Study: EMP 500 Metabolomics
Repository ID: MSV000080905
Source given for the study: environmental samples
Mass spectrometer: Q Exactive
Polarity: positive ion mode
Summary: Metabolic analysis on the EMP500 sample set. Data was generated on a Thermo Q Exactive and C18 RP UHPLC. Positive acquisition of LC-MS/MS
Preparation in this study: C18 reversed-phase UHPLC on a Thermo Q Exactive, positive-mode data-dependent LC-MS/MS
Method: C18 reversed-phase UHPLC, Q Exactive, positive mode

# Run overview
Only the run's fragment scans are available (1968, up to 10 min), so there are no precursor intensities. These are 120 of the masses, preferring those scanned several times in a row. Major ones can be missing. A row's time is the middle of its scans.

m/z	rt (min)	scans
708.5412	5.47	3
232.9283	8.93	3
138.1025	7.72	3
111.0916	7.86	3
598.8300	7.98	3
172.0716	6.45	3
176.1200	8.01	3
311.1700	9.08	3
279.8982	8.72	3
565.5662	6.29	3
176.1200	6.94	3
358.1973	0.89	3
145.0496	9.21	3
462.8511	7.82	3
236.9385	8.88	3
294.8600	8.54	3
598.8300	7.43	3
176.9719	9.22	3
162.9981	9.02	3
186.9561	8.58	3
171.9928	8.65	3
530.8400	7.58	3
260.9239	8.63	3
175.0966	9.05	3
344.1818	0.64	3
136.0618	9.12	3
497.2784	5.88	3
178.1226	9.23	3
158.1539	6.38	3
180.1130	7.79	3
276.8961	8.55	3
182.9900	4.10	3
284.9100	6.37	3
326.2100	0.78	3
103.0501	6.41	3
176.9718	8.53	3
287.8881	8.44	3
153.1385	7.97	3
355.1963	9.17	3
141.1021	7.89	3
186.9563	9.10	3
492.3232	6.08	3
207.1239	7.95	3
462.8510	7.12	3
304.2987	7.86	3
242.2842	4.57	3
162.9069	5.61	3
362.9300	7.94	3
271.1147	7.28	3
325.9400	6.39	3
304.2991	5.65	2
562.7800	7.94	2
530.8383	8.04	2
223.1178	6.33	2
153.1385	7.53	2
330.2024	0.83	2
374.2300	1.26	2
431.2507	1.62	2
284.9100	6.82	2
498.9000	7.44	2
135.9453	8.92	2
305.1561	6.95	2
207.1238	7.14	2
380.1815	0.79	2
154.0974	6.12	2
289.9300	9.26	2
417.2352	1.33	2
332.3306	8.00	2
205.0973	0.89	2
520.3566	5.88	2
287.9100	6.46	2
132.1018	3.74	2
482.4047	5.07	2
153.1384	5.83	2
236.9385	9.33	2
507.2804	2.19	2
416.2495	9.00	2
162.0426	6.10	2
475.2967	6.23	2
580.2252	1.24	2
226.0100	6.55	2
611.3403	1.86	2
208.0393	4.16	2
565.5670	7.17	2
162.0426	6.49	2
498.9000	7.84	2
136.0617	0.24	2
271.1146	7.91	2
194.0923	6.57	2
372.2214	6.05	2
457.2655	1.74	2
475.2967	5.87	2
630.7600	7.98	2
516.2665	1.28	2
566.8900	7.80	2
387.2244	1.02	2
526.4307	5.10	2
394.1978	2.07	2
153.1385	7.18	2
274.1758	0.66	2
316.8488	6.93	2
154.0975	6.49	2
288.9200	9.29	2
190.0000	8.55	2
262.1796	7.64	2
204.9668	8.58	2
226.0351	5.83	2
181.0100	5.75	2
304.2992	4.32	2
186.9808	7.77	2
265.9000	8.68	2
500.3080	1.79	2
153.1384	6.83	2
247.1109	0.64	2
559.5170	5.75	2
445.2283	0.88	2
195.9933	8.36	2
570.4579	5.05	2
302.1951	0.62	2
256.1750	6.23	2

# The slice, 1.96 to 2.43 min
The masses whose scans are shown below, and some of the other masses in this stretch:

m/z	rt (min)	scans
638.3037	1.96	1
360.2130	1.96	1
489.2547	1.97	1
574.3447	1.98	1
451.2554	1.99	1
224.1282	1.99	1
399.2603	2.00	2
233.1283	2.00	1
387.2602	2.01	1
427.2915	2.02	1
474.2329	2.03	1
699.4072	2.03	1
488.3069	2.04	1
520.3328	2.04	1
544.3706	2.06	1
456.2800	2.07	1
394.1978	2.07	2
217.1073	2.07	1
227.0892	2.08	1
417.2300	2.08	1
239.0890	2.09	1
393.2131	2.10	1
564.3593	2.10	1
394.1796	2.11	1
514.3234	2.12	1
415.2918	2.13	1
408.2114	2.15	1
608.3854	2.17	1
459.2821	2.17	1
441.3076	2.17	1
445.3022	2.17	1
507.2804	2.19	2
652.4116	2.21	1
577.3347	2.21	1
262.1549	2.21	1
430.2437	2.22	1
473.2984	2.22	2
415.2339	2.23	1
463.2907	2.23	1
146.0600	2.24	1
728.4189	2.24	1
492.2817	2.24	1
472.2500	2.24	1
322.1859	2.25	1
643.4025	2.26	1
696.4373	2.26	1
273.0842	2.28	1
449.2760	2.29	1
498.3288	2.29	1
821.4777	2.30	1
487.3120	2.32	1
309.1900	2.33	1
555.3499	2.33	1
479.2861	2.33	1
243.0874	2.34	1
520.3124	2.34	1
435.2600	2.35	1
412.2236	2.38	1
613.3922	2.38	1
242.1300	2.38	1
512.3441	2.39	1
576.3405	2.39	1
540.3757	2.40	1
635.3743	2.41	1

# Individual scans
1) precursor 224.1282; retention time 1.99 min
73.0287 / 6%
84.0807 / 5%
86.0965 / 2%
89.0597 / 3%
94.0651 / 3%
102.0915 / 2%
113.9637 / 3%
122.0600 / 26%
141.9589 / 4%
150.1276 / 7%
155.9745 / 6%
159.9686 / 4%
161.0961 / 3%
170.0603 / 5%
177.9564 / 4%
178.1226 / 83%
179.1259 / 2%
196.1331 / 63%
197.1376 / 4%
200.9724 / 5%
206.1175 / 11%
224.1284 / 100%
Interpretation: Composition C12H18NO3+; not identified further. Estimated probability 1.00.
Peaks: 73.0287: C3H5O2+ loss of C9H13NO; 84.0807: C5H10N+ loss of C7H8O3; 122.0600: C7H8NO+ loss of C5H10O2; 150.1276: C10H16N+ loss of C2H2O3; 178.1226: C11H16NO+ loss of CH2O2; 196.1331: C11H18NO2+ loss of CO; 206.1175: C12H16NO2+ loss of H2O; 224.1284: C12H18NO3+ (precursor)

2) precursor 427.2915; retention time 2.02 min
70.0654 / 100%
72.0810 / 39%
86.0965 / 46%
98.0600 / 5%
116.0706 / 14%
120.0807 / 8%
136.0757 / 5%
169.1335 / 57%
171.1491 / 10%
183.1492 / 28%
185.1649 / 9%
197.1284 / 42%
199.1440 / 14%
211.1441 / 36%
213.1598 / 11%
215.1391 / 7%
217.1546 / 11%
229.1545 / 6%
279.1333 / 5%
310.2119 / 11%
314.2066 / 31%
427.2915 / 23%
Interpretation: Ion C21H39N4O5+, likely [M+H]+ of C21H38N4O5; structure open. Estimated probability 0.98.
Peaks: 70.0654: C4H8N+; 72.0810: C4H10N+; 86.0965: C5H12N+; 98.0600: C5H8NO+; 116.0706: C5H10NO2+; 120.0807: C8H10N+; 136.0757: C8H10NO+; 169.1335: C9H17N2O+; 171.1491: C9H19N2O+; 183.1492: C10H19N2O+; 185.1649: C10H21N2O+; 197.1284: C10H17N2O2+; 199.1440: C10H19N2O2+; 211.1441: C11H19N2O2+; 213.1598: C11H21N2O2+; 215.1391: C10H19N2O3+; 217.1546: C10H21N2O3+; 229.1545: C11H21N2O3+ loss of C10H18N2O2; 310.2119: C16H28N3O3+ loss of C5H11NO2; 314.2066: C15H28N3O4+ loss of C6H11NO; 427.2915: C21H39N4O5+ (precursor)

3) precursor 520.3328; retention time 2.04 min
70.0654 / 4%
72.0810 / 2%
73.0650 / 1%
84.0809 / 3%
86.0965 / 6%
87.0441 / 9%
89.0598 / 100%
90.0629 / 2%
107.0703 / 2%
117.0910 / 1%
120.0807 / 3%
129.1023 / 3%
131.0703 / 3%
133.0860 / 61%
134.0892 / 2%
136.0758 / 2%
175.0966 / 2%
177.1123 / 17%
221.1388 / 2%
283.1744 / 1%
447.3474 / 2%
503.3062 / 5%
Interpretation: Composition C22H50NO12+; not identified further. Estimated probability 0.98. Likely class: Organooxygen compounds.
Peaks: 87.0441: C4H7O2+; 89.0598: C4H9O2+; 133.0860: C6H13O3+; 177.1123: C8H17O4+; 503.3062: C22H47O12+ loss of NH3

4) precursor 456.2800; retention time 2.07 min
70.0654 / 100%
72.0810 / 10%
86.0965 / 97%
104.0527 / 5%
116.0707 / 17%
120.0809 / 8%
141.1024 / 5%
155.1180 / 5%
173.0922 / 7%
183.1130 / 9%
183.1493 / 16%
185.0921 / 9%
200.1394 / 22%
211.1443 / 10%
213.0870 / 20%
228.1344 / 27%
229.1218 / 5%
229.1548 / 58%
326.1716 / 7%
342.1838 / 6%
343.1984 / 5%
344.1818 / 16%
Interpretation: Ion C21H38N5O6+, likely [M+H]+ of C21H37N5O6; structure open. Estimated probability 0.96. Likely class: Polypeptides.
Peaks: 70.0654: C4H8N+; 72.0810: C4H10N+; 86.0965: C5H12N+; 116.0707: C5H10NO2+; 120.0809: C8H10N+; 141.1024: C7H13N2O+; 155.1180: C8H15N2O+; 173.0922: C7H13N2O3+; 183.1130: C9H15N2O2+; 183.1493: C10H19N2O+; 185.0921: C8H13N2O3+; 200.1394: C9H18N3O2+; 211.1443: C11H19N2O2+; 213.0870: C9H13N2O4+; 228.1344: C10H18N3O3+; 229.1218: C15H17O2+; 229.1548: C11H21N2O3+; 326.1716: C15H24N3O5+ loss of C6H14N2O; 343.1984: C15H27N4O5+ loss of C6H11NO; 344.1818: C15H26N3O6+ loss of C6H12N2

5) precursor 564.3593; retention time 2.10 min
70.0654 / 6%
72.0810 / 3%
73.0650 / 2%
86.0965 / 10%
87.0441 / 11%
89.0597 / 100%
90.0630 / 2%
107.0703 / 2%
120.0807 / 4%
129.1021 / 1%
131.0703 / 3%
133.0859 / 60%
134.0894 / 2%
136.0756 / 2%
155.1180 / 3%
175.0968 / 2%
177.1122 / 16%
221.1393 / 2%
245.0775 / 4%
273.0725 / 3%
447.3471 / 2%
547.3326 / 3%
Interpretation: Composition C24H54NO13+; not identified further. Estimated probability 1.00. Likely class: Organooxygen compounds.
Peaks: 87.0441: C4H7O2+; 89.0597: C4H9O2+; 133.0859: C6H13O3+; 177.1122: C8H17O4+

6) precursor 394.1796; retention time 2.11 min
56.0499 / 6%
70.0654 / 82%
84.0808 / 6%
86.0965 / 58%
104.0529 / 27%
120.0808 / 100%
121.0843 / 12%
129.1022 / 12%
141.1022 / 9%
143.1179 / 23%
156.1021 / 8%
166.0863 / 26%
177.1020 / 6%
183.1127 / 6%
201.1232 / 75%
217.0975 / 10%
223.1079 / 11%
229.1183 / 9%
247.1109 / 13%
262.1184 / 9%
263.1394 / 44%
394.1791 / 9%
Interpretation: Ion C19H28N3O4S+, likely [M+H]+ of C19H27N3O4S; structure open. Estimated probability 0.77.
Possible structures for C19H27N3O4S [M+H]+ (probability): Met-Pro-Phe, CSCCC(N)C(=O)N1CCCC1C(=O)NC(Cc1ccccc1)C(=O)O: 0.47; Met-Phe-Pro, CSCCC(N)C(=O)NC(Cc1ccccc1)C(=O)N1CCCC1C(=O)O: 0.04; other: 0.49
Peaks: 56.0499: C3H6N+; 70.0654: C4H8N+; 84.0808: C5H10N+; 86.0965: C5H12N+; 104.0529: C4H10NS+; 120.0808: C8H10N+; 129.1022: C6H13N2O+; 141.1022: C7H13N2O+; 143.1179: C7H15N2O+; 156.1021: C8H14NO2+; 166.0863: C9H12NO2+; 177.1020: C10H13N2O+; 183.1127: C9H15N2O2+; 201.1232: C9H17N2O3+ loss of C10H11NOS; 217.0975: C12H13N2O2+ loss of C7H15NO2S; 223.1079: C11H15N2O3+ loss of C8H13NOS; 229.1183: C10H17N2O4+ loss of C9H11NS; 262.1184: C13H16N3O3+ loss of C6H12OS; 263.1394: C14H19N2O3+ loss of C5H9NOS; 394.1791: C19H28N3O4S+ (precursor)

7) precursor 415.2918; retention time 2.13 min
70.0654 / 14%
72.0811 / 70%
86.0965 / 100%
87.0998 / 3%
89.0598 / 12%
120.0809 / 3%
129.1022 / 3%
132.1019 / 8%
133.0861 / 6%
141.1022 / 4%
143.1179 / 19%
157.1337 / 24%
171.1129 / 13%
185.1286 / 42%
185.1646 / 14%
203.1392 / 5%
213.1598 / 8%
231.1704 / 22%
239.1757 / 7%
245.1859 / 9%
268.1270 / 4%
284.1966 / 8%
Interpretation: Ion C20H39N4O5+, likely [M+H]+ of C20H38N4O5; structure open. Estimated probability 0.96. Likely class: Polypeptides.
Possible structures for C20H38N4O5 [M+H]+ (probability): CCC(C)C(NC(=O)C(NC(=O)C(NC(=O)C(C)N)C(C)CC)C(C)C)C(=O)O (in silico): 0.07; CCC(C)C(NC(=O)C(C)N)C(=O)NC(C(=O)NC(CC(C)C)C(=O)O)C(C)C (in silico): 0.03; other: 0.90
Peaks: 70.0654: C4H8N+; 72.0811: C4H10N+; 86.0965: C5H12N+; 132.1019: C6H14NO2+; 141.1022: C7H13N2O+; 143.1179: C7H15N2O+; 157.1337: C8H17N2O+; 171.1129: C8H15N2O2+; 185.1286: C9H17N2O2+; 185.1646: C10H21N2O+; 203.1392: C9H19N2O3+; 213.1598: C11H21N2O2+; 231.1704: C11H23N2O3+ loss of C9H16N2O2; 239.1757: C13H23N2O2+ loss of C7H16N2O3; 245.1859: C12H25N2O3+ loss of C8H14N2O2; 284.1966: C14H26N3O3+ loss of C6H13NO2

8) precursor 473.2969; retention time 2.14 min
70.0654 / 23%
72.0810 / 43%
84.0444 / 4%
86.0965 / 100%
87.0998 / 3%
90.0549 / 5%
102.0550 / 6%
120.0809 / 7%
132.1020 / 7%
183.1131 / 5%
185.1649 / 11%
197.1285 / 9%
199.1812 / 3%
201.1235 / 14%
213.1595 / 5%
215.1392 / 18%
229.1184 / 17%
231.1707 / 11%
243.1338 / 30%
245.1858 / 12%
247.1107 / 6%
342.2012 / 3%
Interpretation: Ion C22H41N4O7+, likely [M+H]+ of C22H40N4O7; structure open. Estimated probability 0.99.
Peaks: 70.0654: C4H8N+; 72.0810: C4H10N+; 86.0965: C5H12N+; 90.0549: C3H8NO2+; 102.0550: C4H8NO2+; 120.0809: C8H10N+; 132.1020: C6H14NO2+; 183.1131: C9H15N2O2+; 185.1649: C10H21N2O+; 197.1285: C10H17N2O2+; 201.1235: C9H17N2O3+; 213.1595: C11H21N2O2+; 215.1392: C10H19N2O3+; 229.1184: C10H17N2O4+; 231.1707: C11H23N2O3+; 243.1338: C11H19N2O4+; 245.1858: C12H25N2O3+

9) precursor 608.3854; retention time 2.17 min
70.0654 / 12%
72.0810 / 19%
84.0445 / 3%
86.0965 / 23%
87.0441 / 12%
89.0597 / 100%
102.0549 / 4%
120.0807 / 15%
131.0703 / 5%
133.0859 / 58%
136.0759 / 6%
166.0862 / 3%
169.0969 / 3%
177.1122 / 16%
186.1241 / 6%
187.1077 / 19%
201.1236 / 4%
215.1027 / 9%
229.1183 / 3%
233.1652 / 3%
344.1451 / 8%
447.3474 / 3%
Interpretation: Composition C26H58NO14+; not identified further. Estimated probability 0.99. Likely class: Organooxygen compounds.
Peaks: 87.0441: C4H7O2+; 89.0597: C4H9O2+; 131.0703: C6H11O3+; 133.0859: C6H13O3+; 177.1122: C8H17O4+

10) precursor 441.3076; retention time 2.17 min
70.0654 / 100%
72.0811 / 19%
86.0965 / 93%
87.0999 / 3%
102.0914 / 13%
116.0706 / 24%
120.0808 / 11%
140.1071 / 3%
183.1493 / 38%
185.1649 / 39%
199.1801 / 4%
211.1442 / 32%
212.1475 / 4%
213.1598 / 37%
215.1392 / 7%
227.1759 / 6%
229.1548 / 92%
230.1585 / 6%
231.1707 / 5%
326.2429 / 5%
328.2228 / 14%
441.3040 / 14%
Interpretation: Ion C22H41N4O5+, likely [M+H]+ of C22H40N4O5; structure open. Estimated probability 0.98. Likely class: Polypeptides.
Peaks: 70.0654: C4H8N+; 72.0811: C4H10N+; 86.0965: C5H12N+; 102.0914: C5H12NO+; 116.0706: C5H10NO2+; 120.0808: C8H10N+; 183.1493: C10H19N2O+; 185.1649: C10H21N2O+; 199.1801: C11H23N2O+; 211.1442: C11H19N2O2+; 213.1598: C11H21N2O2+; 215.1392: C10H19N2O3+; 227.1759: C12H23N2O2+; 229.1548: C11H21N2O3+; 231.1707: C11H23N2O3+; 326.2429: C17H32N3O3+ loss of C5H9NO2; 328.2228: C16H30N3O4+ loss of C6H11NO; 441.3040: C22H41N4O5+ (precursor)

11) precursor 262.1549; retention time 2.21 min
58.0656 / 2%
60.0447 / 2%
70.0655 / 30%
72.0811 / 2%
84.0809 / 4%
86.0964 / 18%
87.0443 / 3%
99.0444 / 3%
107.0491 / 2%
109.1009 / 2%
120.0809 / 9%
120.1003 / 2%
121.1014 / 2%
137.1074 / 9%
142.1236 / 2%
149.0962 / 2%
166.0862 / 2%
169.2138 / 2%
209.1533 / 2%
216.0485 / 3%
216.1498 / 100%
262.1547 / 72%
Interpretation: Composition C14H20N3O2+; not identified further. Estimated probability 0.98.
Peaks: 70.0655: C4H8N+ loss of C10H12N2O2; 84.0809: C5H10N+ loss of C9H10N2O2; 86.0964: C5H12N+ loss of C9H8N2O2; 120.0809: C8H10N+ loss of C6H10N2O2; 137.1074: C8H13N2+ loss of C6H7NO2; 216.1498: C13H18N3+ loss of CH2O2; 262.1547: C14H20N3O2+ (precursor)

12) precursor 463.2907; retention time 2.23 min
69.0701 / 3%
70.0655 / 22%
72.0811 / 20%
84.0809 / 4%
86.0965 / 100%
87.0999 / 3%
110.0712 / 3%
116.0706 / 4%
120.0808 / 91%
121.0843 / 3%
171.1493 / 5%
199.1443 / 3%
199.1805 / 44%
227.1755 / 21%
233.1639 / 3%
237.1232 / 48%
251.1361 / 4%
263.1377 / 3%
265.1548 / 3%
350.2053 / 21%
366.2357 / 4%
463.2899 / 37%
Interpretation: Elutes with scan 10, and the two masses fit one molecule, C22H40N4O5, as [M+H]+ there and [M+Na]+ here. Without that clue: Ion C24H39N4O5+, likely [M+H]+ of C24H38N4O5; structure open. Estimated probability 0.97.
Possible structures for C24H38N4O5 [M+H]+ (probability): CC(C)CC(N)C(=O)NC(CC(C)C)C(=O)NC(C)C(=O)NC(Cc1ccccc1)C(=O)O: 0.18; CCC(C)C(NC(=O)C(N)CC(C)C)C(=O)NC(C)C(=O)NC(Cc1ccccc1)C(=O)O (in silico): 0.03; other: 0.79
Peaks: 70.0655: C4H8N+; 72.0811: C4H10N+; 84.0809: C5H10N+; 86.0965: C5H12N+; 120.0808: C8H10N+; 171.1493: C9H19N2O+; 199.1805: C11H23N2O+; 227.1755: C12H23N2O2+; 237.1232: C12H17N2O3+; 251.1361: C8H19N4O5+; 463.2899: C24H39N4O5+ (precursor)

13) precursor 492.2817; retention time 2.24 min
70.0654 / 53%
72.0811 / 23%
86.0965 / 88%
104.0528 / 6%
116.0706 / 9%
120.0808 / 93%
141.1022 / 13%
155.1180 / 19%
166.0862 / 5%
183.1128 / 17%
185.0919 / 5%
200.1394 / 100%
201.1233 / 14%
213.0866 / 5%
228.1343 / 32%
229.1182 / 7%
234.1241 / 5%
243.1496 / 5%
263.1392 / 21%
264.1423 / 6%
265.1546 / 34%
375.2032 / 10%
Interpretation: Ion C24H38N5O6+, likely [M+H]+ of C24H37N5O6; structure open. Estimated probability 0.86.
Possible structures for C24H37N5O6 [M+H]+ (probability): CCC(C)C(NC(=O)C(N)CC(N)=O)C(=O)NC(Cc1ccccc1)C(=O)NC(C(=O)O)C(C)C (in silico): 0.12; CCC(C)C(N)C(=O)NC(CC(N)=O)C(=O)NC(Cc1ccccc1)C(=O)NC(C(=O)O)C(C)C (in silico): 0.05; other: 0.83
Peaks: 70.0654: C4H8N+; 72.0811: C4H10N+; 86.0965: C5H12N+; 116.0706: C5H10NO2+; 120.0808: C8H10N+; 141.1022: C7H13N2O+; 155.1180: C8H15N2O+; 166.0862: C9H12NO2+; 183.1128: C9H15N2O2+; 185.0919: C8H13N2O3+; 200.1394: C9H18N3O2+; 201.1233: C9H17N2O3+; 213.0866: C9H13N2O4+; 228.1343: C10H18N3O3+; 229.1182: C10H17N2O4+; 234.1241: C12H16N3O2+; 243.1496: C15H19N2O+; 263.1392: C14H19N2O3+; 265.1546: C14H21N2O3+; 375.2032: C19H27N4O4+ loss of C5H11NO2

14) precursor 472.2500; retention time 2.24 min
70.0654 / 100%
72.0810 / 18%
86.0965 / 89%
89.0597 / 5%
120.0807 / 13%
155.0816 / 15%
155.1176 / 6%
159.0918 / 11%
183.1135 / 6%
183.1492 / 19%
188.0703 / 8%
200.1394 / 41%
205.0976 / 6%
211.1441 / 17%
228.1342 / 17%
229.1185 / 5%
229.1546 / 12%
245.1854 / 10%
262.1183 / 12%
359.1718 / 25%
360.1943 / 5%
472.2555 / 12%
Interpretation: Fragments with one fitting formula: 159.0918 C10H11N2+, 120.0807 C8H10N+, 89.0597 C4H9O2+, 86.0965 C5H12N+, 72.0810 C4H10N+, 70.0654 C4H8N+.

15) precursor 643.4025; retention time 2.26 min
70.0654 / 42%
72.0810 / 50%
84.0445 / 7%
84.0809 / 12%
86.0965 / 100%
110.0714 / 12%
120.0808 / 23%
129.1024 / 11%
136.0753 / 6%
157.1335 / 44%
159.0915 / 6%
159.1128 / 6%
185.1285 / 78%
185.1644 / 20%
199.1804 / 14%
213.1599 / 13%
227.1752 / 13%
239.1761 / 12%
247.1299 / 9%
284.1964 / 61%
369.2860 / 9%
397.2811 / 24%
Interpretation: Ion C30H55N6O9+, likely [M+H]+ of C30H54N6O9; structure open. Estimated probability 0.99. Likely class: Carboxylic acids and derivatives.
Peaks: 70.0654: C4H8N+; 72.0810: C4H10N+; 84.0445: C4H6NO+; 84.0809: C5H10N+; 86.0965: C5H12N+; 110.0714: C5H8N3+; 120.0808: C8H10N+; 129.1024: C6H13N2O+; 136.0753: C8H10NO+; 157.1335: C8H17N2O+; 159.0915: C10H11N2+; 159.1128: C7H15N2O2+; 185.1285: C9H17N2O2+; 185.1644: C10H21N2O+; 199.1804: C11H23N2O+; 213.1599: C11H21N2O2+; 227.1752: C12H23N2O2+; 239.1761: C13H23N2O2+; 284.1964: C14H26N3O3+; 369.2860: C19H37N4O3+

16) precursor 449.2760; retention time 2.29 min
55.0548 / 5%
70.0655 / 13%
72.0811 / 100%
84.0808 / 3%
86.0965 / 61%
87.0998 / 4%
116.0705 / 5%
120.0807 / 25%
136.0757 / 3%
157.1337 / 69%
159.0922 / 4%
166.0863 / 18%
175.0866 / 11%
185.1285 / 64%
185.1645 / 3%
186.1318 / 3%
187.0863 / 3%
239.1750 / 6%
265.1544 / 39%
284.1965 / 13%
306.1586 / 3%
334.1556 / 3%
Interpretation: Ion C23H37N4O5+, likely [M+H]+ of C23H36N4O5; structure open. Estimated probability 0.99. Likely class: Polypeptides.
Peaks: 55.0548: C4H7+; 70.0655: C4H8N+; 72.0811: C4H10N+; 86.0965: C5H12N+; 116.0705: C5H10NO2+; 120.0807: C8H10N+; 157.1337: C8H17N2O+; 166.0863: C9H12NO2+; 175.0866: C10H11N2O+; 185.1285: C9H17N2O2+; 239.1750: C13H23N2O2+; 265.1544: C14H21N2O3+ loss of C9H16N2O2; 284.1965: C14H26N3O3+ loss of C9H11NO2

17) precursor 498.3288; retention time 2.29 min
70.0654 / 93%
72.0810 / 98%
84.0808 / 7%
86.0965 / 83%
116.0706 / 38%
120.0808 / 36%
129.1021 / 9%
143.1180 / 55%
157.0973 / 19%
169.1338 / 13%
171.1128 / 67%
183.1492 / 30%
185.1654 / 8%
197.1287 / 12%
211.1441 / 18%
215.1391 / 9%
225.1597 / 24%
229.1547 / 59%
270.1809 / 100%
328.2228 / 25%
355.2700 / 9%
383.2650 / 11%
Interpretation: Ion C24H44N5O6+, likely [M+H]+ of C24H43N5O6; structure open. Estimated probability 0.96. Likely class: Polypeptides.
Peaks: 70.0654: C4H8N+; 72.0810: C4H10N+; 84.0808: C5H10N+; 86.0965: C5H12N+; 116.0706: C5H10NO2+; 120.0808: C8H10N+; 129.1021: C6H13N2O+; 143.1180: C7H15N2O+; 157.0973: C7H13N2O2+; 169.1338: C9H17N2O+; 171.1128: C8H15N2O2+; 183.1492: C10H19N2O+; 185.1654: C10H21N2O+; 197.1287: C10H17N2O2+; 211.1441: C11H19N2O2+; 215.1391: C10H19N2O3+; 225.1597: C12H21N2O2+; 229.1547: C11H21N2O3+; 270.1809: C13H24N3O3+; 328.2228: C16H30N3O4+ loss of C8H14N2O2; 355.2700: C18H35N4O3+ loss of C6H9NO3; 383.2650: C19H35N4O4+ loss of C5H9NO2

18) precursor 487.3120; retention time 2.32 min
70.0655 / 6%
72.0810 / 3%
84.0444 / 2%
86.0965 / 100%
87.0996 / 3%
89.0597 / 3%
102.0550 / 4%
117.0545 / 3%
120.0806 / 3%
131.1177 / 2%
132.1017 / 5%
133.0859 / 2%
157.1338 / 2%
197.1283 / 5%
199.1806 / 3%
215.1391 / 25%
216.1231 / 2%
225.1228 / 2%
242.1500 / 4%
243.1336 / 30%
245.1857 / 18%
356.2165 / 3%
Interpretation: Ion C23H43N4O7+, likely [M+H]+ of C23H42N4O7; structure open. Estimated probability 0.97.
Peaks: 70.0655: C4H8N+; 86.0965: C5H12N+; 132.1017: C6H14NO2+; 197.1283: C10H17N2O2+; 215.1391: C10H19N2O3+; 243.1336: C11H19N2O4+; 245.1857: C12H25N2O3+

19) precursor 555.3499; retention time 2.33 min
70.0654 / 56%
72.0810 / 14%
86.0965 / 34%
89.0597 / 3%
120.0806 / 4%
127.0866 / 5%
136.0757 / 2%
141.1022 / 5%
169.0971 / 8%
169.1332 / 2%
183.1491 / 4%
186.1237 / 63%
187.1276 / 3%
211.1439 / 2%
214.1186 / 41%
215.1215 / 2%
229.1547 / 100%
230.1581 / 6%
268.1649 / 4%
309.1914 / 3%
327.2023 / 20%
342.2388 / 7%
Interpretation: Ion C26H47N6O7+, likely [M+H]+ of C26H46N6O7; structure open. Estimated probability 0.96.
Peaks: 70.0654: C4H8N+; 72.0810: C4H10N+; 86.0965: C5H12N+; 127.0866: C6H11N2O+; 141.1022: C7H13N2O+; 169.0971: C8H13N2O2+; 183.1491: C10H19N2O+; 186.1237: C8H16N3O2+; 214.1186: C9H16N3O3+; 229.1547: C11H21N2O3+; 268.1649: C13H22N3O3+; 327.2023: C15H27N4O4+; 342.2388: C17H32N3O4+

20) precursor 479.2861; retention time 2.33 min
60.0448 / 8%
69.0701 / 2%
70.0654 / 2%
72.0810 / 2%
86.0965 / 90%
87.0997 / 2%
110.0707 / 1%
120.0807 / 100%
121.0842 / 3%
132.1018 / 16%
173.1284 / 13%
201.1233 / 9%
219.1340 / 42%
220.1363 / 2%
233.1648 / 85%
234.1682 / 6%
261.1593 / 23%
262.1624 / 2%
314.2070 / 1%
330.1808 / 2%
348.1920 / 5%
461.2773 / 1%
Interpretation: Ion C24H39N4O6+, likely [M+H]+ of C24H38N4O6; structure open. Estimated probability 0.98.
Peaks: 60.0448: C2H6NO+; 86.0965: C5H12N+; 120.0807: C8H10N+; 132.1018: C6H14NO2+; 173.1284: C8H17N2O2+; 201.1233: C9H17N2O3+; 219.1340: C9H19N2O4+; 233.1648: C14H21N2O+; 261.1593: C15H21N2O2+; 348.1920: C18H26N3O4+ loss of C6H13NO2

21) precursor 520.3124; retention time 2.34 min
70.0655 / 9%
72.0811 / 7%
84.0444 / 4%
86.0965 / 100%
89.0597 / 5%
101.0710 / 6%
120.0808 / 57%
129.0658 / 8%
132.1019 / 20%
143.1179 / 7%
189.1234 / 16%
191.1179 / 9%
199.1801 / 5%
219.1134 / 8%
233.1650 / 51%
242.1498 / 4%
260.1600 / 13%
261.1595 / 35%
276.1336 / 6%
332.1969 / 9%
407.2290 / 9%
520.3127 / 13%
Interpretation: Elutes with scan 17, and together they fit one molecule, C24H43N5O6, as [M+H]+ there and [M+Na]+ here. From this scan alone: Composition C26H42N5O6+; not identified further. Another ion of the same compound would help confirm this. Estimated probability 0.93.
Peaks: 70.0655: C4H8N+; 72.0811: C4H10N+; 86.0965: C5H12N+; 101.0710: C4H9N2O+; 120.0808: C8H10N+; 129.0658: C5H9N2O2+; 132.1019: C6H14NO2+; 143.1179: C7H15N2O+; 189.1234: C8H17N2O3+; 191.1179: C11H15N2O+; 199.1801: C11H23N2O+; 219.1134: C12H15N2O2+; 233.1650: C14H21N2O+; 242.1498: C11H20N3O3+; 260.1600: C11H22N3O4+; 261.1595: C15H21N2O2+; 276.1336: C14H18N3O3+; 332.1969: C18H26N3O3+ loss of C8H16N2O3; 407.2290: C20H31N4O5+ loss of C6H11NO; 520.3127: C26H42N5O6+ (precursor)

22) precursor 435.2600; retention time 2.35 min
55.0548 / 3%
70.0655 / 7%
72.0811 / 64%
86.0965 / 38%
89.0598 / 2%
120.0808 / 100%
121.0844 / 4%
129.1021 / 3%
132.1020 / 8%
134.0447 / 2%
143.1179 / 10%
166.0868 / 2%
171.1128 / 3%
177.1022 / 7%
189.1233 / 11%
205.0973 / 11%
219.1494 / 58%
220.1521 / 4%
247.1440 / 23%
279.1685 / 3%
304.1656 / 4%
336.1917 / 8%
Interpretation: Ion C22H35N4O5+, likely [M+H]+ of C22H34N4O5; structure open. Estimated probability 0.97. Likely class: Polypeptides.
Peaks: 70.0655: C4H8N+; 72.0811: C4H10N+; 86.0965: C5H12N+; 120.0808: C8H10N+; 132.1020: C6H14NO2+; 143.1179: C7H15N2O+; 177.1022: C10H13N2O+; 189.1233: C8H17N2O3+; 205.0973: C11H13N2O2+; 219.1494: C13H19N2O+; 247.1440: C14H19N2O2+ loss of C8H16N2O3; 304.1656: C16H22N3O3+ loss of C6H13NO2; 336.1917: C17H26N3O4+ loss of C5H9NO

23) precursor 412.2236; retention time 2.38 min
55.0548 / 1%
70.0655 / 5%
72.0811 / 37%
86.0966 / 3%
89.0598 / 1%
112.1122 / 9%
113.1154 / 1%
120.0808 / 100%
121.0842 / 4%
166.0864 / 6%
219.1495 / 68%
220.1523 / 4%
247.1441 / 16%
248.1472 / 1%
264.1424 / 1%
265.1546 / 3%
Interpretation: Ion C23H30N3O4+, likely [M+H]+ of C23H29N3O4; structure open. Estimated probability 0.99.
Peaks: 70.0655: C4H8N+; 72.0811: C4H10N+; 112.1122: C7H14N+; 120.0808: C8H10N+; 166.0864: C9H12NO2+; 219.1495: C13H19N2O+ loss of C10H11NO3; 247.1441: C14H19N2O2+ loss of C9H11NO2

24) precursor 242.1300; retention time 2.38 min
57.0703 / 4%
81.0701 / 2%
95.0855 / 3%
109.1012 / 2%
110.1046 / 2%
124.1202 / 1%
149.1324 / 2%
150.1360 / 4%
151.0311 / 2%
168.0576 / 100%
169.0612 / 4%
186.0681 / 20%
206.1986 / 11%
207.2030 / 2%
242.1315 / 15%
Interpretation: Best structure, with high confidence: threo-Dihydrobupropion, CC(NC(C)(C)C)C(O)c1cccc(Cl)c1 (C13H20ClNO, [M+H]+). Estimated probability 0.95.
Possible structures for C13H20ClNO [M+H]+ (probability): threo-Dihydrobupropion, CC(NC(C)(C)C)C(O)c1cccc(Cl)c1: 0.95; other: 0.05
Peaks: 168.0576: C9H11ClN+ loss of C4H10O; 186.0681: C9H13ClNO+ loss of C4H8; 242.1315: C13H21ClNO+ (precursor)

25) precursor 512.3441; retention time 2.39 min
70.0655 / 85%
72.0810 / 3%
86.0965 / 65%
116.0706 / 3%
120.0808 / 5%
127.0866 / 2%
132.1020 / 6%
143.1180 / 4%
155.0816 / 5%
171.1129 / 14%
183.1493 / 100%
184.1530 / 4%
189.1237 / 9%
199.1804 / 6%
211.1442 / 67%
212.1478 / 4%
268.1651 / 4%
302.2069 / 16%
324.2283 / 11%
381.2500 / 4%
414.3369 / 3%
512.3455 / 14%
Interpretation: Ion C25H46N5O6+, likely [M+H]+ of C25H45N5O6; structure open. Estimated probability 0.97. Likely class: Polypeptides.
Peaks: 70.0655: C4H8N+; 86.0965: C5H12N+; 120.0808: C8H10N+; 132.1020: C6H14NO2+; 143.1180: C7H15N2O+; 155.0816: C7H11N2O2+; 171.1129: C8H15N2O2+; 183.1493: C10H19N2O+; 189.1237: C8H17N2O3+; 199.1804: C11H23N2O+; 211.1442: C11H19N2O2+; 302.2069: C14H28N3O4+; 324.2283: C17H30N3O3+ loss of C8H16N2O3; 381.2500: C19H33N4O4+ loss of C6H13NO2; 512.3455: C25H46N5O6+ (precursor)

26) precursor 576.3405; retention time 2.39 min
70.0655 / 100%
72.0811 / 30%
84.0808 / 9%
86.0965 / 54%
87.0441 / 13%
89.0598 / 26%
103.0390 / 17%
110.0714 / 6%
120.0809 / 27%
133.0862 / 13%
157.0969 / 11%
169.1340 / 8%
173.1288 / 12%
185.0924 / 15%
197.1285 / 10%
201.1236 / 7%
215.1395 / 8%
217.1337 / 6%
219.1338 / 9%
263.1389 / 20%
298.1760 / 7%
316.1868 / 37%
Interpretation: Ion formula probably C29H46N5O7+. Estimated probability 0.58.
Peaks: 70.0655: C4H8N+; 72.0811: C4H10N+; 84.0808: C5H10N+; 86.0965: C5H12N+; 87.0441: C4H7O2+; 103.0390: C4H7O3+; 110.0714: C5H8N3+; 120.0809: C8H10N+; 157.0969: C7H13N2O2+; 169.1340: C9H17N2O+; 173.1288: C8H17N2O2+; 185.0924: C8H13N2O3+; 197.1285: C10H17N2O2+; 201.1236: C9H17N2O3+; 215.1395: C10H19N2O3+; 217.1337: C13H17N2O+; 219.1338: C9H19N2O4+; 263.1389: C14H19N2O3+; 298.1760: C14H24N3O4+; 316.1868: C14H26N3O5+

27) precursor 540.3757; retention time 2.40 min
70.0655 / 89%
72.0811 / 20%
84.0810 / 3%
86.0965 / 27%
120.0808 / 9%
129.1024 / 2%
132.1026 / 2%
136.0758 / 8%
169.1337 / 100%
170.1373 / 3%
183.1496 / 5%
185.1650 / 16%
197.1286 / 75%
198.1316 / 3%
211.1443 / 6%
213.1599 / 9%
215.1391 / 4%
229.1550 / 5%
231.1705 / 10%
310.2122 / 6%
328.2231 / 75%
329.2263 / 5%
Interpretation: Ion C27H50N5O6+, likely [M+H]+ of C27H49N5O6; structure open. Estimated probability 0.91.
Peaks: 70.0655: C4H8N+; 72.0811: C4H10N+; 86.0965: C5H12N+; 120.0808: C8H10N+; 136.0758: C8H10NO+; 169.1337: C9H17N2O+; 183.1496: C10H19N2O+; 185.1650: C10H21N2O+; 197.1286: C10H17N2O2+; 211.1443: C11H19N2O2+; 213.1599: C11H21N2O2+; 215.1391: C10H19N2O3+; 229.1550: C11H21N2O3+; 231.1705: C11H23N2O3+; 310.2122: C16H28N3O3+; 328.2231: C16H30N3O4+

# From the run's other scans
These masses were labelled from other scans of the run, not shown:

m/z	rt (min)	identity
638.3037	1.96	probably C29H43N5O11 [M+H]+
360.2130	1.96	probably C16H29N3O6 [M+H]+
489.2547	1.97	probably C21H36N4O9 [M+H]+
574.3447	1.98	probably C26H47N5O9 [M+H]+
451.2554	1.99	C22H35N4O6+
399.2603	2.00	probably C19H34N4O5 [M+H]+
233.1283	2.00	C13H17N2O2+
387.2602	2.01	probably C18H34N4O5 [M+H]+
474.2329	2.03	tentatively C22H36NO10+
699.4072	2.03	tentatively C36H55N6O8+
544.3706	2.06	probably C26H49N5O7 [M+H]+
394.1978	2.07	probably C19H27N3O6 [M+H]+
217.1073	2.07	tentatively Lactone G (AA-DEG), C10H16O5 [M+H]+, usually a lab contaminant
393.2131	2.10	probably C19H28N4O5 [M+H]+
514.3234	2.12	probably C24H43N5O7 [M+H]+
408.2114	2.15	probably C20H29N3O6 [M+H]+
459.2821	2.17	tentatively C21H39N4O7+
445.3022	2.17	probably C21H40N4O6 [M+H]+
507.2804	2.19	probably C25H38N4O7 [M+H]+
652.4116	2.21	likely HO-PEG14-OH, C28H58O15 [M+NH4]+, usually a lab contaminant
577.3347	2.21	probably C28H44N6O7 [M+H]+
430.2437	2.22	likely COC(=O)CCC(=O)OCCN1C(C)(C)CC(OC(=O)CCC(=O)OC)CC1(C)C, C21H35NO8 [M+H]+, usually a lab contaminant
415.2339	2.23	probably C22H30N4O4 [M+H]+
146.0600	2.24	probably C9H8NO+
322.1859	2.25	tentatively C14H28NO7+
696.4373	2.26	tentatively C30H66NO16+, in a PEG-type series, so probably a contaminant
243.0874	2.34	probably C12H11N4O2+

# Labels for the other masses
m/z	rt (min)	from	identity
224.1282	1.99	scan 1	C12H18NO3+
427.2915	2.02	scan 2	probably C21H38N4O5 [M+H]+
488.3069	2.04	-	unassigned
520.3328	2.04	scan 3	C22H50NO12+, in a PEG-type series, so probably a contaminant
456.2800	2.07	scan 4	probably C21H37N5O6 [M+H]+
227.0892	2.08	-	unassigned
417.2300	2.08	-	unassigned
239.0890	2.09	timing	probably [M+Na]+ of the molecule that gives 217.1073 (tentatively Lactone G (AA-DEG)), usually a lab contaminant
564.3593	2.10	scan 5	C24H54NO13+, in a PEG-type series, so probably a contaminant
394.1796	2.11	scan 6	probably C19H27N3O4S [M+H]+
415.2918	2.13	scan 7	probably C20H38N4O5 [M+H]+
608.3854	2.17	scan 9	C26H58NO14+, in a PEG-type series, so probably a contaminant
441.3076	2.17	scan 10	probably C22H40N4O5 [M+H]+
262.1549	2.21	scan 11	C14H20N3O2+
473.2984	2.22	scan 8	probably C22H40N4O7 [M+H]+
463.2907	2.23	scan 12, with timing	probably C24H38N4O5 [M+H]+, though it may just be [M+Na]+ of the molecule that gives 441.3076 (C22H40N4O5)
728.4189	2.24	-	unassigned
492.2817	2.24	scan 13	probably C24H37N5O6 [M+H]+
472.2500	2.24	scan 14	unassigned
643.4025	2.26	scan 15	probably C30H54N6O9 [M+H]+
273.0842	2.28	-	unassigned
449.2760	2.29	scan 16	probably C23H36N4O5 [M+H]+
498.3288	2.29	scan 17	probably C24H43N5O6 [M+H]+
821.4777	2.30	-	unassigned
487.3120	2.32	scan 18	probably C23H42N4O7 [M+H]+
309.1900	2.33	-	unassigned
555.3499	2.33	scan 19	probably C26H46N6O7 [M+H]+
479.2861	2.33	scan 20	probably C24H38N4O6 [M+H]+
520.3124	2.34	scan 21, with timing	probably C26H42N5O6+, though it may just be [M+Na]+ of the molecule that gives 498.3288 (C24H43N5O6)
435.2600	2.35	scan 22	probably C22H34N4O5 [M+H]+
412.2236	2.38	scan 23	probably C23H29N3O4 [M+H]+
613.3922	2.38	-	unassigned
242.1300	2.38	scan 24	threo-Dihydrobupropion, C13H20ClNO [M+H]+
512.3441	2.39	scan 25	probably C25H45N5O6 [M+H]+
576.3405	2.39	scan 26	tentatively C29H46N5O7+
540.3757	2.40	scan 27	probably C27H49N5O6 [M+H]+
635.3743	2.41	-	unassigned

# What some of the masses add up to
- At 2.07 min, 2 masses probably come from one molecule, tentatively Lactone G (AA-DEG) (C10H16O5), usually a lab contaminant: 217.1073 [M+H]+ and 239.0890 [M+Na]+.